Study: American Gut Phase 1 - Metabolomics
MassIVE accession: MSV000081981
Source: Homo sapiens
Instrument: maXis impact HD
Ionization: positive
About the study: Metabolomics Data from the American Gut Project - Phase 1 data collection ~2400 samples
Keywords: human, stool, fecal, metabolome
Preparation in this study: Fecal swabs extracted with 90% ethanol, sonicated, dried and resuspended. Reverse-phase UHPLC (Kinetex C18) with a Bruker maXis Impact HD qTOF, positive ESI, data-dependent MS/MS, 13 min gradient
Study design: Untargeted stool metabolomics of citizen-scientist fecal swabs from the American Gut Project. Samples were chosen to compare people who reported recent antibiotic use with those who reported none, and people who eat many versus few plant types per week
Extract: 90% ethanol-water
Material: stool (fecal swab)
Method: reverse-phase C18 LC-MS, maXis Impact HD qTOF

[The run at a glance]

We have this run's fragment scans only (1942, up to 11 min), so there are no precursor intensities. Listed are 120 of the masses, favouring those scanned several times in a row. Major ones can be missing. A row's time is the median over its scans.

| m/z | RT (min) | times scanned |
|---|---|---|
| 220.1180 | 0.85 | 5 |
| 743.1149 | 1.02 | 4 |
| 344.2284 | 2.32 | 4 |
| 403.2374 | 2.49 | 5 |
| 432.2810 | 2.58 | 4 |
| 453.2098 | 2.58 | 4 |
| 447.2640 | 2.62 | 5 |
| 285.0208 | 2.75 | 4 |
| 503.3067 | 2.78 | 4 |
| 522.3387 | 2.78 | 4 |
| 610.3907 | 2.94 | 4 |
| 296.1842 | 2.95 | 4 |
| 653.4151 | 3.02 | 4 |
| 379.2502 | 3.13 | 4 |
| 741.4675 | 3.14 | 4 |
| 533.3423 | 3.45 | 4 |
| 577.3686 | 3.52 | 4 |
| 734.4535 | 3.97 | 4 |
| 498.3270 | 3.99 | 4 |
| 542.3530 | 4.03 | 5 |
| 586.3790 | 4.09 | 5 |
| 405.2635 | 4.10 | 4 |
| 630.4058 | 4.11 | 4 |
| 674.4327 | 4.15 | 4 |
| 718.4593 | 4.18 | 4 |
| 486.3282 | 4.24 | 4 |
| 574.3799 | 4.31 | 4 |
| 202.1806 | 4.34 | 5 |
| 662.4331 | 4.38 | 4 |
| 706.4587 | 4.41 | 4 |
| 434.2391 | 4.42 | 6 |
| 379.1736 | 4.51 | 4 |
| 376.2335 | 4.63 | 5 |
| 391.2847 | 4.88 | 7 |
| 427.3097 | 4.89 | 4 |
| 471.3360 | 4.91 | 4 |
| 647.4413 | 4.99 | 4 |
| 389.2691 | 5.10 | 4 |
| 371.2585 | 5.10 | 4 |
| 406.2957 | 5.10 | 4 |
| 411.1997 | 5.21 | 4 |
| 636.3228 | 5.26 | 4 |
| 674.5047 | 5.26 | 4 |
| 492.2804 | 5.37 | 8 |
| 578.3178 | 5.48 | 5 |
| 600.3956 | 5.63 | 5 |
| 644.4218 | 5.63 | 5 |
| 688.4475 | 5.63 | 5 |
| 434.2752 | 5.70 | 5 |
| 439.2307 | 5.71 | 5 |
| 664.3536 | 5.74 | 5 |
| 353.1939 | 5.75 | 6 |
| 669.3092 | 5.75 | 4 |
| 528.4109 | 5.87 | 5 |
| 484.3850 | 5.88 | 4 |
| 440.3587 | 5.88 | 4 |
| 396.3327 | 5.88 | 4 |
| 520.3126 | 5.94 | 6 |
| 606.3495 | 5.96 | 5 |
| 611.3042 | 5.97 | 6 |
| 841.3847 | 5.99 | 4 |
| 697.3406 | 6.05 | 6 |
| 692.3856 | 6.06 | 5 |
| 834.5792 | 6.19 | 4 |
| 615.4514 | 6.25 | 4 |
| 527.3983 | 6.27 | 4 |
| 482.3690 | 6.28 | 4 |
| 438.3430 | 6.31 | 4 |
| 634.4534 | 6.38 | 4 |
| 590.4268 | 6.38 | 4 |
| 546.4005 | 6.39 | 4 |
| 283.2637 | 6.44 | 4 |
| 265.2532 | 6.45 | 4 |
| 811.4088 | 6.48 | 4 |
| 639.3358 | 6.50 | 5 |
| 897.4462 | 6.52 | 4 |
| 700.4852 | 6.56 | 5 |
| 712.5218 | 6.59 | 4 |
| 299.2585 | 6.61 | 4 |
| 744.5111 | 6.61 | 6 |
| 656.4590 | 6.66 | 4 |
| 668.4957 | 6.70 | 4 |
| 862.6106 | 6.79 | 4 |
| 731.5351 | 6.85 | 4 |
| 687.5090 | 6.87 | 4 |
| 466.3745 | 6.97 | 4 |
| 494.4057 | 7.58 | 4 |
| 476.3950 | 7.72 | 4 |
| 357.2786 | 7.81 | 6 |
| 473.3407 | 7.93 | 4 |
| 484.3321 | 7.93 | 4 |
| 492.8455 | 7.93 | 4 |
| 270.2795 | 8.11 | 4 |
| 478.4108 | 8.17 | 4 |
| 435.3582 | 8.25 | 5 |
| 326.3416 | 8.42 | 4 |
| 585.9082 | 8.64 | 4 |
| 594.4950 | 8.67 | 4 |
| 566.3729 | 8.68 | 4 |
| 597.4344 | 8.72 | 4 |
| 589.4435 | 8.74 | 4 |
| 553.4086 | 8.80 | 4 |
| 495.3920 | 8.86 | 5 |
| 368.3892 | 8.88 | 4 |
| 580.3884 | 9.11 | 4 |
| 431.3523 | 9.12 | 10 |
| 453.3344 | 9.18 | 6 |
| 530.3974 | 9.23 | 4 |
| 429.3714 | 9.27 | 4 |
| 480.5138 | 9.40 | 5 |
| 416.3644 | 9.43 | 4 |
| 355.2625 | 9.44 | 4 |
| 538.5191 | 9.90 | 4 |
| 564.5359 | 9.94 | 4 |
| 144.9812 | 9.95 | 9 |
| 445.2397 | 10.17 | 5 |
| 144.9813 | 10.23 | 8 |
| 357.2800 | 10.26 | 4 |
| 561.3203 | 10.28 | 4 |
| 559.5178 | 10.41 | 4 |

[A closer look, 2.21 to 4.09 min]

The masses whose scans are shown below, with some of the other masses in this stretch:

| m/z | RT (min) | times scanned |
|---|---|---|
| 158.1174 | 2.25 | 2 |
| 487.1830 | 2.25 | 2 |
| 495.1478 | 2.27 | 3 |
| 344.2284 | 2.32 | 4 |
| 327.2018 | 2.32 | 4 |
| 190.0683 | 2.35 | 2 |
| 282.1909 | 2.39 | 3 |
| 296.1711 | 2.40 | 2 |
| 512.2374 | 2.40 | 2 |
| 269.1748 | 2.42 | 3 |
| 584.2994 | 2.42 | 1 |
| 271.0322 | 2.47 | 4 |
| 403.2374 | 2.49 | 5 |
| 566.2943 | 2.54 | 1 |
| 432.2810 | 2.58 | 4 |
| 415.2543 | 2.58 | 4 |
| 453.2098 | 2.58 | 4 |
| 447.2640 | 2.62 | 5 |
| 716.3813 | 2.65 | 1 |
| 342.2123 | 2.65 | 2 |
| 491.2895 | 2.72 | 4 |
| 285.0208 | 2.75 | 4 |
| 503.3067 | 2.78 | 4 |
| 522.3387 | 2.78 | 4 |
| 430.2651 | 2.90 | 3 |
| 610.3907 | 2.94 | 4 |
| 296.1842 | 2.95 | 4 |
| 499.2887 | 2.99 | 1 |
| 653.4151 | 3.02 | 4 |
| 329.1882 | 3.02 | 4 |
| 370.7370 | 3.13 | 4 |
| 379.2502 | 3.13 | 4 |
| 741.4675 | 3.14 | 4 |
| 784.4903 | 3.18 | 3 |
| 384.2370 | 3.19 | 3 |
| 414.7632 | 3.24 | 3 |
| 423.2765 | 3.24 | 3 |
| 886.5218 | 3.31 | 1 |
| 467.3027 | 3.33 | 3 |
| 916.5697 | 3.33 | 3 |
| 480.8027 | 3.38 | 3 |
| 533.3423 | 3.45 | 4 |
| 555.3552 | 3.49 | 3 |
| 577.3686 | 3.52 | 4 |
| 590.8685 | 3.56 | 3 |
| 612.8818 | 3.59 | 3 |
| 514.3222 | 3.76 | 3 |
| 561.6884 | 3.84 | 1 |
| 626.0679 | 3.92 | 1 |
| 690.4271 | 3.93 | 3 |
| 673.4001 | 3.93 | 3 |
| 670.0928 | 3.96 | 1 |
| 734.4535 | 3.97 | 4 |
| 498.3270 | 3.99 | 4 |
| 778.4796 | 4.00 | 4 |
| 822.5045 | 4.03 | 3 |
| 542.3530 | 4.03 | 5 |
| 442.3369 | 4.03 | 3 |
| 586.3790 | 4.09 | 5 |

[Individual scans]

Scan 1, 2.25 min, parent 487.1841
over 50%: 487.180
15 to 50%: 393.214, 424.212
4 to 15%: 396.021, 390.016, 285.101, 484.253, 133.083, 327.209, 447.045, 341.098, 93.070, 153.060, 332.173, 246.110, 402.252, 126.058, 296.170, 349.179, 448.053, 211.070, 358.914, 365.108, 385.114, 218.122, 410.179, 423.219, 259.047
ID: Fragments with one fitting formula: 93.070 C7H9+.

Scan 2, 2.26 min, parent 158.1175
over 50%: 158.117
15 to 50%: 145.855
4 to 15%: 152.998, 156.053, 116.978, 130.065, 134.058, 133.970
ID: Ion formula probably C8H16NO2+.

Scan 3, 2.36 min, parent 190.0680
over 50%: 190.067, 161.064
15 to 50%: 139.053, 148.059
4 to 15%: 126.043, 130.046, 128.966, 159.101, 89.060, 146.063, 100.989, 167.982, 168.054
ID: Neutral losses: C2H4O2 to 130.046. Fragments with one fitting formula: 89.060 C4H9O2+.

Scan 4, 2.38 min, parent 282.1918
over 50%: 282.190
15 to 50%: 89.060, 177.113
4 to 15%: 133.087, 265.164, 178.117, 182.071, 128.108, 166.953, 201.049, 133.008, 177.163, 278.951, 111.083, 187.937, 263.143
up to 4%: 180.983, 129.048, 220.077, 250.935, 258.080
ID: Composition C12H28NO6+; not identified further. A better scan would help confirm this.
Peak assignments:
282.190 = C12H28NO6+ precursor
265.164 = C12H25O6+ (NH3 lost)
128.108 = C7H14NO+
89.060 = C4H9O2+

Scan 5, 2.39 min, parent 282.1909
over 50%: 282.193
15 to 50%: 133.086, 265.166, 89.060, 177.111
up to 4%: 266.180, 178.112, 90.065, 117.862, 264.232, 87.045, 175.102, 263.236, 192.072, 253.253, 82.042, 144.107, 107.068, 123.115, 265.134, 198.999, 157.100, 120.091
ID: Fragments with one fitting formula: 89.060 C4H9O2+. Often a marker: 89.060 (polyethylene glycol unit); isomers are possible.

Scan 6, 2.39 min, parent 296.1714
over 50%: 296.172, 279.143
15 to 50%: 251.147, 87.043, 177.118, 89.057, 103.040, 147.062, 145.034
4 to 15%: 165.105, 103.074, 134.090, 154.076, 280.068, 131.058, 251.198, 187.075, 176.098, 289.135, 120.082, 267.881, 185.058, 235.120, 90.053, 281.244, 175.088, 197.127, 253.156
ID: Composition C12H26NO7+; not identified further. A better scan would help confirm this.

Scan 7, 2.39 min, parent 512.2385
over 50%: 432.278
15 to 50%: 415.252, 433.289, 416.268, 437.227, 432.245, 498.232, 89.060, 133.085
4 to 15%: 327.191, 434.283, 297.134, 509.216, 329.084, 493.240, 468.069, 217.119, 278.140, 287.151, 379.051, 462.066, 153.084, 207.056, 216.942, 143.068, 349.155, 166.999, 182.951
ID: Ion formula probably C18H42NO13S+. A better scan would help confirm this.

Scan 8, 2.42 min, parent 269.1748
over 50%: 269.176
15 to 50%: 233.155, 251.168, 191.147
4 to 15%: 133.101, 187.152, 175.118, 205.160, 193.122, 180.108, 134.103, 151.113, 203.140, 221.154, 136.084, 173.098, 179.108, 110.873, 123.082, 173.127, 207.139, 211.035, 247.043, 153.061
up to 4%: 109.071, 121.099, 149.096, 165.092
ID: Composition C15H25O4+; not identified further.

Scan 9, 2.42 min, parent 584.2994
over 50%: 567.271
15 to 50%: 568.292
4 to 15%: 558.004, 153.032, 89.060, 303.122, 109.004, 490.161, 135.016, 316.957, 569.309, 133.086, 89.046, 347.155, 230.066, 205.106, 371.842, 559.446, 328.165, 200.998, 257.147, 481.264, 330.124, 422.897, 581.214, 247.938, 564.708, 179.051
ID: Neutral losses: NH3 to 567.271. Fragments with one fitting formula: 89.060 C4H9O2+.

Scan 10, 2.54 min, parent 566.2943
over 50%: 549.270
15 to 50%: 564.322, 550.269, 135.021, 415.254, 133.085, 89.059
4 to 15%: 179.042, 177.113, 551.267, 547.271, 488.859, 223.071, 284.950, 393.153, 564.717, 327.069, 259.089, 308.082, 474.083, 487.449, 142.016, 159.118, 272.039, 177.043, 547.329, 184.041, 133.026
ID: Ion formula probably C29H44NO10+. Another ion of the same compound would help confirm this.
Peak assignments:
549.270 = C29H41O10+ (NH3 lost)
393.153 = C20H25O8+
327.069 = C14H15O9+
272.039 = C10H10NO8+
89.059 = C4H9O2+

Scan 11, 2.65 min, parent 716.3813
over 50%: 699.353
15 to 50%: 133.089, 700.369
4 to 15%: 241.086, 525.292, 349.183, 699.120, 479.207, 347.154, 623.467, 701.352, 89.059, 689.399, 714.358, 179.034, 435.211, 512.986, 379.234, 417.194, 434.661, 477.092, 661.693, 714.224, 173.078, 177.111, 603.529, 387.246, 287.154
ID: Ion formula probably C43H50N5O5+.
Peak assignments:
699.353 = C43H47N4O5+ (NH3 lost)
479.207 = C29H27N4O3+
435.211 = C34H27+
417.194 = C29H25N2O+
379.234 = C19H31N4O4+
347.154 = C25H19N2+
287.154 = C20H19N2+
241.086 = C15H13O3+

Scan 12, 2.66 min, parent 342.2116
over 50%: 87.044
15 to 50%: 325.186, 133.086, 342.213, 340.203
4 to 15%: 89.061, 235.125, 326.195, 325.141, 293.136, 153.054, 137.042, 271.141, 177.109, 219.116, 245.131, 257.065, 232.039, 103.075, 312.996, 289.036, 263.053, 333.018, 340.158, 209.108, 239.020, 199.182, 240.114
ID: Ion formula probably C14H32NO8+.
Possible structures for C14H28O8 [M+NH4]+ (probability):
formylmethyl hexaethylene glycol, O=CCOCCOCCOCCOCCOCCOCCO (0.38)
not listed (0.62)
Peak assignments:
342.213 = C14H32NO8+ precursor
325.186 = C14H29O8+ (NH3 lost)
153.054 = C8H9O3+
103.075 = C5H11O2+
87.044 = C4H7O2+

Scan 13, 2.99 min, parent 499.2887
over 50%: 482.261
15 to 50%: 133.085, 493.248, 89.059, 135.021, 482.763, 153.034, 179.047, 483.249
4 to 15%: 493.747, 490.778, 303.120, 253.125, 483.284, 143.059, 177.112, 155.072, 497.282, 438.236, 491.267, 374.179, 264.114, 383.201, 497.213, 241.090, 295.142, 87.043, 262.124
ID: Neutral losses: NH3 to 482.261. Fragments with one fitting formula: 89.059 C4H9O2+. Often a marker: 89.059 (polyethylene glycol unit); isomers are possible. Candidate ion formulas, none certain: C25H40N4NaO5+ 0.15.

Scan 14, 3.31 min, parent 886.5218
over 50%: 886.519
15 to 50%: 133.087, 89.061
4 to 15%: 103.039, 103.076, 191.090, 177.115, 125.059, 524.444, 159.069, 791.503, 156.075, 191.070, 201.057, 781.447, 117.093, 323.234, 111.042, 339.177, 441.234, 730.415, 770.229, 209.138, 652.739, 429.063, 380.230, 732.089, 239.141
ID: Fragments with one fitting formula: 103.076 C5H11O2+, 103.039 C4H7O3+.

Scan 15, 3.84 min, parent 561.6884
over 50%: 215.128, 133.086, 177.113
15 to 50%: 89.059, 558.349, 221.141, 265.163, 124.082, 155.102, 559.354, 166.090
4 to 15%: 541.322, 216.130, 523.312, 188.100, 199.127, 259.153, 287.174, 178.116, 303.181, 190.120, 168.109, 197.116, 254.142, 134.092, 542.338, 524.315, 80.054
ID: Fragments with one fitting formula: 89.059 C4H9O2+. Often a marker: 89.059 (polyethylene glycol unit); isomers are possible.

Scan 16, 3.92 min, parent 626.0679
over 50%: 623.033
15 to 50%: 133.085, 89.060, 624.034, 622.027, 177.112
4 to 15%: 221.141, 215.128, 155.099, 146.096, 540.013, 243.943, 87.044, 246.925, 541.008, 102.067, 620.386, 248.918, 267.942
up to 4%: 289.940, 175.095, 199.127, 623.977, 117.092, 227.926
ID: Fragments with one fitting formula: 146.096 C10H12N+, 89.060 C4H9O2+, 87.044 C4H7O2+. Often a marker: 89.060 (polyethylene glycol unit); isomers are possible.

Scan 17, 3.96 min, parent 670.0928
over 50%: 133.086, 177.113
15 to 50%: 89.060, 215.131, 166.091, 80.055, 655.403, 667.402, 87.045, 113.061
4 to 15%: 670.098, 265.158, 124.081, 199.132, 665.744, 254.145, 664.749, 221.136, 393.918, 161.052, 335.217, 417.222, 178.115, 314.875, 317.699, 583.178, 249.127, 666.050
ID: Fragments with one fitting formula: 89.060 C4H9O2+, 87.045 C4H7O2+. Often a marker: 89.060 (polyethylene glycol unit); isomers are possible.

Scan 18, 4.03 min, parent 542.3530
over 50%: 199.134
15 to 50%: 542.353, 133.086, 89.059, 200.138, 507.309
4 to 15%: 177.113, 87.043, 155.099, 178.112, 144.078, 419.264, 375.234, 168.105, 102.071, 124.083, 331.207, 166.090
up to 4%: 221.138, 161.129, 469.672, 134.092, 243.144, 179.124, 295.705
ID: Ion formula probably C25H52NO11+. A better scan would help confirm this.
Peak assignments:
542.353 = C25H52NO11+ precursor
199.134 = C11H19O3+
89.059 = C4H9O2+
87.043 = C4H7O2+

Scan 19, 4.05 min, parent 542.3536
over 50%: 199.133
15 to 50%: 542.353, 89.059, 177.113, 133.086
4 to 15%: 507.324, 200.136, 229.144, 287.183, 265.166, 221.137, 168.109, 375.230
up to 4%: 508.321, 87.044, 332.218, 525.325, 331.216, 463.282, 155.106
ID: Ion formula probably C25H52NO11+.
Peak assignments:
542.353 = C25H52NO11+ precursor
229.144 = C12H21O4+
221.137 = C10H21O5+
199.133 = C11H19O3+
89.059 = C4H9O2+

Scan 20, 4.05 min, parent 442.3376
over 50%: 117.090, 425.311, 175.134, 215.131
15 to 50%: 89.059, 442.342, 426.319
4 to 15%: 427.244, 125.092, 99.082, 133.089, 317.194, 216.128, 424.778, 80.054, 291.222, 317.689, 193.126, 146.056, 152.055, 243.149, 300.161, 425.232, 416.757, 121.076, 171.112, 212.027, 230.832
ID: [M+NH4]+ of C21H44O8; a weak lead is PPG (7), CC(O)COC(C)COC(C)COC(C)COC(C)COC(C)COC(C)CO or something close to it.
Possible structures for C21H44O8 [M+NH4]+ (probability):
PPG (7), CC(O)COC(C)COC(C)COC(C)COC(C)COC(C)COC(C)CO (0.44)
CC(O)COCC(C)OCC(C)OCC(C)OCC(C)OCC(C)OCC(C)O (0.04)
CCCOCCOCCOCCOCCOCCOCCOCCOCC(C)C (0.03)
not listed (0.49)
Peak assignments:
442.342 = C21H48NO8+ precursor
425.311 = C21H45O8+ (NH3 lost)
175.134 = C9H19O3+
152.055 = C4H10NO5+
117.090 = C6H13O2+
89.059 = C4H9O2+

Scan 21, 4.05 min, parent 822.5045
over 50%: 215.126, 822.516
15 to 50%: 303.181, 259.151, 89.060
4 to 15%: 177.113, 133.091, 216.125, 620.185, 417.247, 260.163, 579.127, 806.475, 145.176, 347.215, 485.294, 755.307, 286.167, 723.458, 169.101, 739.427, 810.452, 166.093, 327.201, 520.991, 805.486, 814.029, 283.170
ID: Ion C37H76NO18+, likely [M+NH4]+ of C37H72O18; structure open. A better scan would help confirm this.
Possible structures for C37H72O18 [M+NH4]+ (probability):
O=C(O)CCCCCCCC(=O)OCCOCCOCCOCCOCCOCCOCCOCCOCCOCCOCCOCCOCCOCCO (in silico) (0.16)
not listed (0.84)
Peak assignments:
806.475 = C36H72NO18+ (CH4 lost)
739.427 = C32H67O18+ (C5H9N lost)
485.294 = C22H45O11+
417.247 = C21H37O8+
327.201 = C14H31O8+
303.181 = C15H27O6+
283.170 = C19H23O2+
260.163 = C16H22NO2+
215.126 = C11H19O4+
169.101 = C13H13+
89.060 = C4H9O2+

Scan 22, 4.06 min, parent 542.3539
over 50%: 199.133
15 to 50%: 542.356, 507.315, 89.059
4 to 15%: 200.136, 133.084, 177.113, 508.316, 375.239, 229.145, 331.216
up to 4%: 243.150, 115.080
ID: Ion formula probably C25H52NO11+.
Peak assignments:
542.356 = C25H52NO11+ precursor
507.315 = C25H47O10+ (H2O + NH3 lost)
199.133 = C11H19O3+
89.059 = C4H9O2+

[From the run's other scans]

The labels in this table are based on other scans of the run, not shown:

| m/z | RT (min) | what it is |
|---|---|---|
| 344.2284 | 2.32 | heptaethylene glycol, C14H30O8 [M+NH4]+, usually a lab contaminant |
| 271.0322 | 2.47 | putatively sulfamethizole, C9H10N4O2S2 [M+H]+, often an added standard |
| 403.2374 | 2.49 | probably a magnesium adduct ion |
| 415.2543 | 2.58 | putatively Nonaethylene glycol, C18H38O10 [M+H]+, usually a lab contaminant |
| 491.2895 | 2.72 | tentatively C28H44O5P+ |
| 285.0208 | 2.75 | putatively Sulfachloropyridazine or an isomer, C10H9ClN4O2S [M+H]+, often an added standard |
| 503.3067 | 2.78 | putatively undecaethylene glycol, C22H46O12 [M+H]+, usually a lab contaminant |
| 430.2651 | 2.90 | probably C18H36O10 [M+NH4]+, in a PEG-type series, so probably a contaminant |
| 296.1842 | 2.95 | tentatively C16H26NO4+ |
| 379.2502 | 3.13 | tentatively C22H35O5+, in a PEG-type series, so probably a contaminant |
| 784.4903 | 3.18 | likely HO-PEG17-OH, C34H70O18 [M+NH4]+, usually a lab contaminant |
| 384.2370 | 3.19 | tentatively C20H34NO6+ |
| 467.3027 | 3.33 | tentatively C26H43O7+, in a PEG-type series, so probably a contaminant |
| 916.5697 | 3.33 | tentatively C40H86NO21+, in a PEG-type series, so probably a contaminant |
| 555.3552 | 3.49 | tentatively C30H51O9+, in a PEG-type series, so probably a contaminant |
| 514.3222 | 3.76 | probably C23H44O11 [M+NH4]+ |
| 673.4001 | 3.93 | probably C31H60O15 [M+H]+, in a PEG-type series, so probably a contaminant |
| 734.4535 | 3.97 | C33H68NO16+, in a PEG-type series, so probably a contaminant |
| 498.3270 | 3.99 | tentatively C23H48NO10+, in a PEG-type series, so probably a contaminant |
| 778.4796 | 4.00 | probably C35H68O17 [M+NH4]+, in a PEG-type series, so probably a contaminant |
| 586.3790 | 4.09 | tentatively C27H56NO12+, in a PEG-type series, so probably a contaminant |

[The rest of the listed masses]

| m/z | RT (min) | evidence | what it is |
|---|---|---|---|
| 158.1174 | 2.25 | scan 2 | tentatively C8H16NO2+ |
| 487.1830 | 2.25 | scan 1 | unassigned |
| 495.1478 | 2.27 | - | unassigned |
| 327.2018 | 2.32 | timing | probably [M+H]+ of the molecule that gives 344.2284 (heptaethylene glycol), usually a lab contaminant |
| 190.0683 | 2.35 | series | probably an ethoxylated polymer, one of a series 44.026 Da apart in neutral mass |
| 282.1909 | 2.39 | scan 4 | probably C12H28NO6+ |
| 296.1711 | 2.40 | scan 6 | probably C12H26NO7+ |
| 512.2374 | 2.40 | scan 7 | tentatively C18H42NO13S+ |
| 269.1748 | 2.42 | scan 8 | probably C15H25O4+ |
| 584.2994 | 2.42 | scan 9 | unassigned |
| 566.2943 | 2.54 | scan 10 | tentatively C29H44NO10+ |
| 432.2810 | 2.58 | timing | probably [M+NH4]+ of the molecule that gives 415.2543 (putatively Nonaethylene glycol), usually a lab contaminant |
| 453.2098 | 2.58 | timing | probably [M+K]+ of the molecule that gives 415.2543 (putatively Nonaethylene glycol), usually a lab contaminant |
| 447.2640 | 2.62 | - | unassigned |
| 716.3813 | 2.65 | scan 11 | tentatively C43H50N5O5+ |
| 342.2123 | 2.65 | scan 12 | tentatively C14H32NO8+, in a PEG-type series, so probably a contaminant |
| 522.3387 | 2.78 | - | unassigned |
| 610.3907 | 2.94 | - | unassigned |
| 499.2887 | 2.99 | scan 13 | unassigned |
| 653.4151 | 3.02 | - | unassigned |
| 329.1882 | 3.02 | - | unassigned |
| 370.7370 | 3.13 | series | probably an ethoxylated polymer, one of a series 44.026 Da apart in neutral mass |
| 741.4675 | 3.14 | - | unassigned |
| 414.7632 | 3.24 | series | probably an ethoxylated polymer, one of a series 44.026 Da apart in neutral mass |
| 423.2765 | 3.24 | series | probably an ethoxylated polymer, one of a series 44.026 Da apart in neutral mass |
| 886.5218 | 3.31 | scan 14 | unassigned |
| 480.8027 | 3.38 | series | probably an ethoxylated polymer, one of a series 44.026 Da apart in neutral mass |
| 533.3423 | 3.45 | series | probably an ethoxylated polymer, one of a series 44.026 Da apart in neutral mass |
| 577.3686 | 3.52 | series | probably an ethoxylated polymer, one of a series 44.026 Da apart in neutral mass |
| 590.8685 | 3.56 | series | probably an ethoxylated polymer, one of a series 44.026 Da apart in neutral mass |
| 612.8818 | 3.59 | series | probably an ethoxylated polymer, one of a series 44.026 Da apart in neutral mass |
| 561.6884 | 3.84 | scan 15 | unassigned |
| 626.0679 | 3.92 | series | probably an ethoxylated polymer, one of a series 44.026 Da apart in neutral mass |
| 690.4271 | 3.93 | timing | probably [M+NH4]+ of the molecule that gives 673.4001 (C31H60O15), in a PEG-type series, so probably a contaminant |
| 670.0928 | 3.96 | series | probably an ethoxylated polymer, one of a series 44.026 Da apart in neutral mass |
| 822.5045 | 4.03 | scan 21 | probably C37H72O18 [M+NH4]+, in a PEG-type series, so probably a contaminant |
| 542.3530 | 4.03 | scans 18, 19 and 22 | tentatively C25H52NO11+, in a PEG-type series, so probably a contaminant |
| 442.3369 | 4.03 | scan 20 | tentatively PPG (7) or an isomer, C21H44O8 [M+NH4]+, usually a lab contaminant |

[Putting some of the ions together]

- At 2.32 min, 2 masses probably come from one molecule, heptaethylene glycol (C14H30O8), usually a lab contaminant: 344.2284 [M+NH4]+ and 327.2018 [M+H]+.
- At 2.58 min, 3 masses probably come from one molecule, putatively Nonaethylene glycol (C18H38O10), usually a lab contaminant: 415.2543 [M+H]+, 432.2810 [M+NH4]+ and 453.2098 [M+K]+.
- At 3.93 min, 2 masses probably come from one molecule, C31H60O15, in a PEG-type series, so probably a contaminant: 673.4001 [M+H]+ and 690.4271 [M+NH4]+.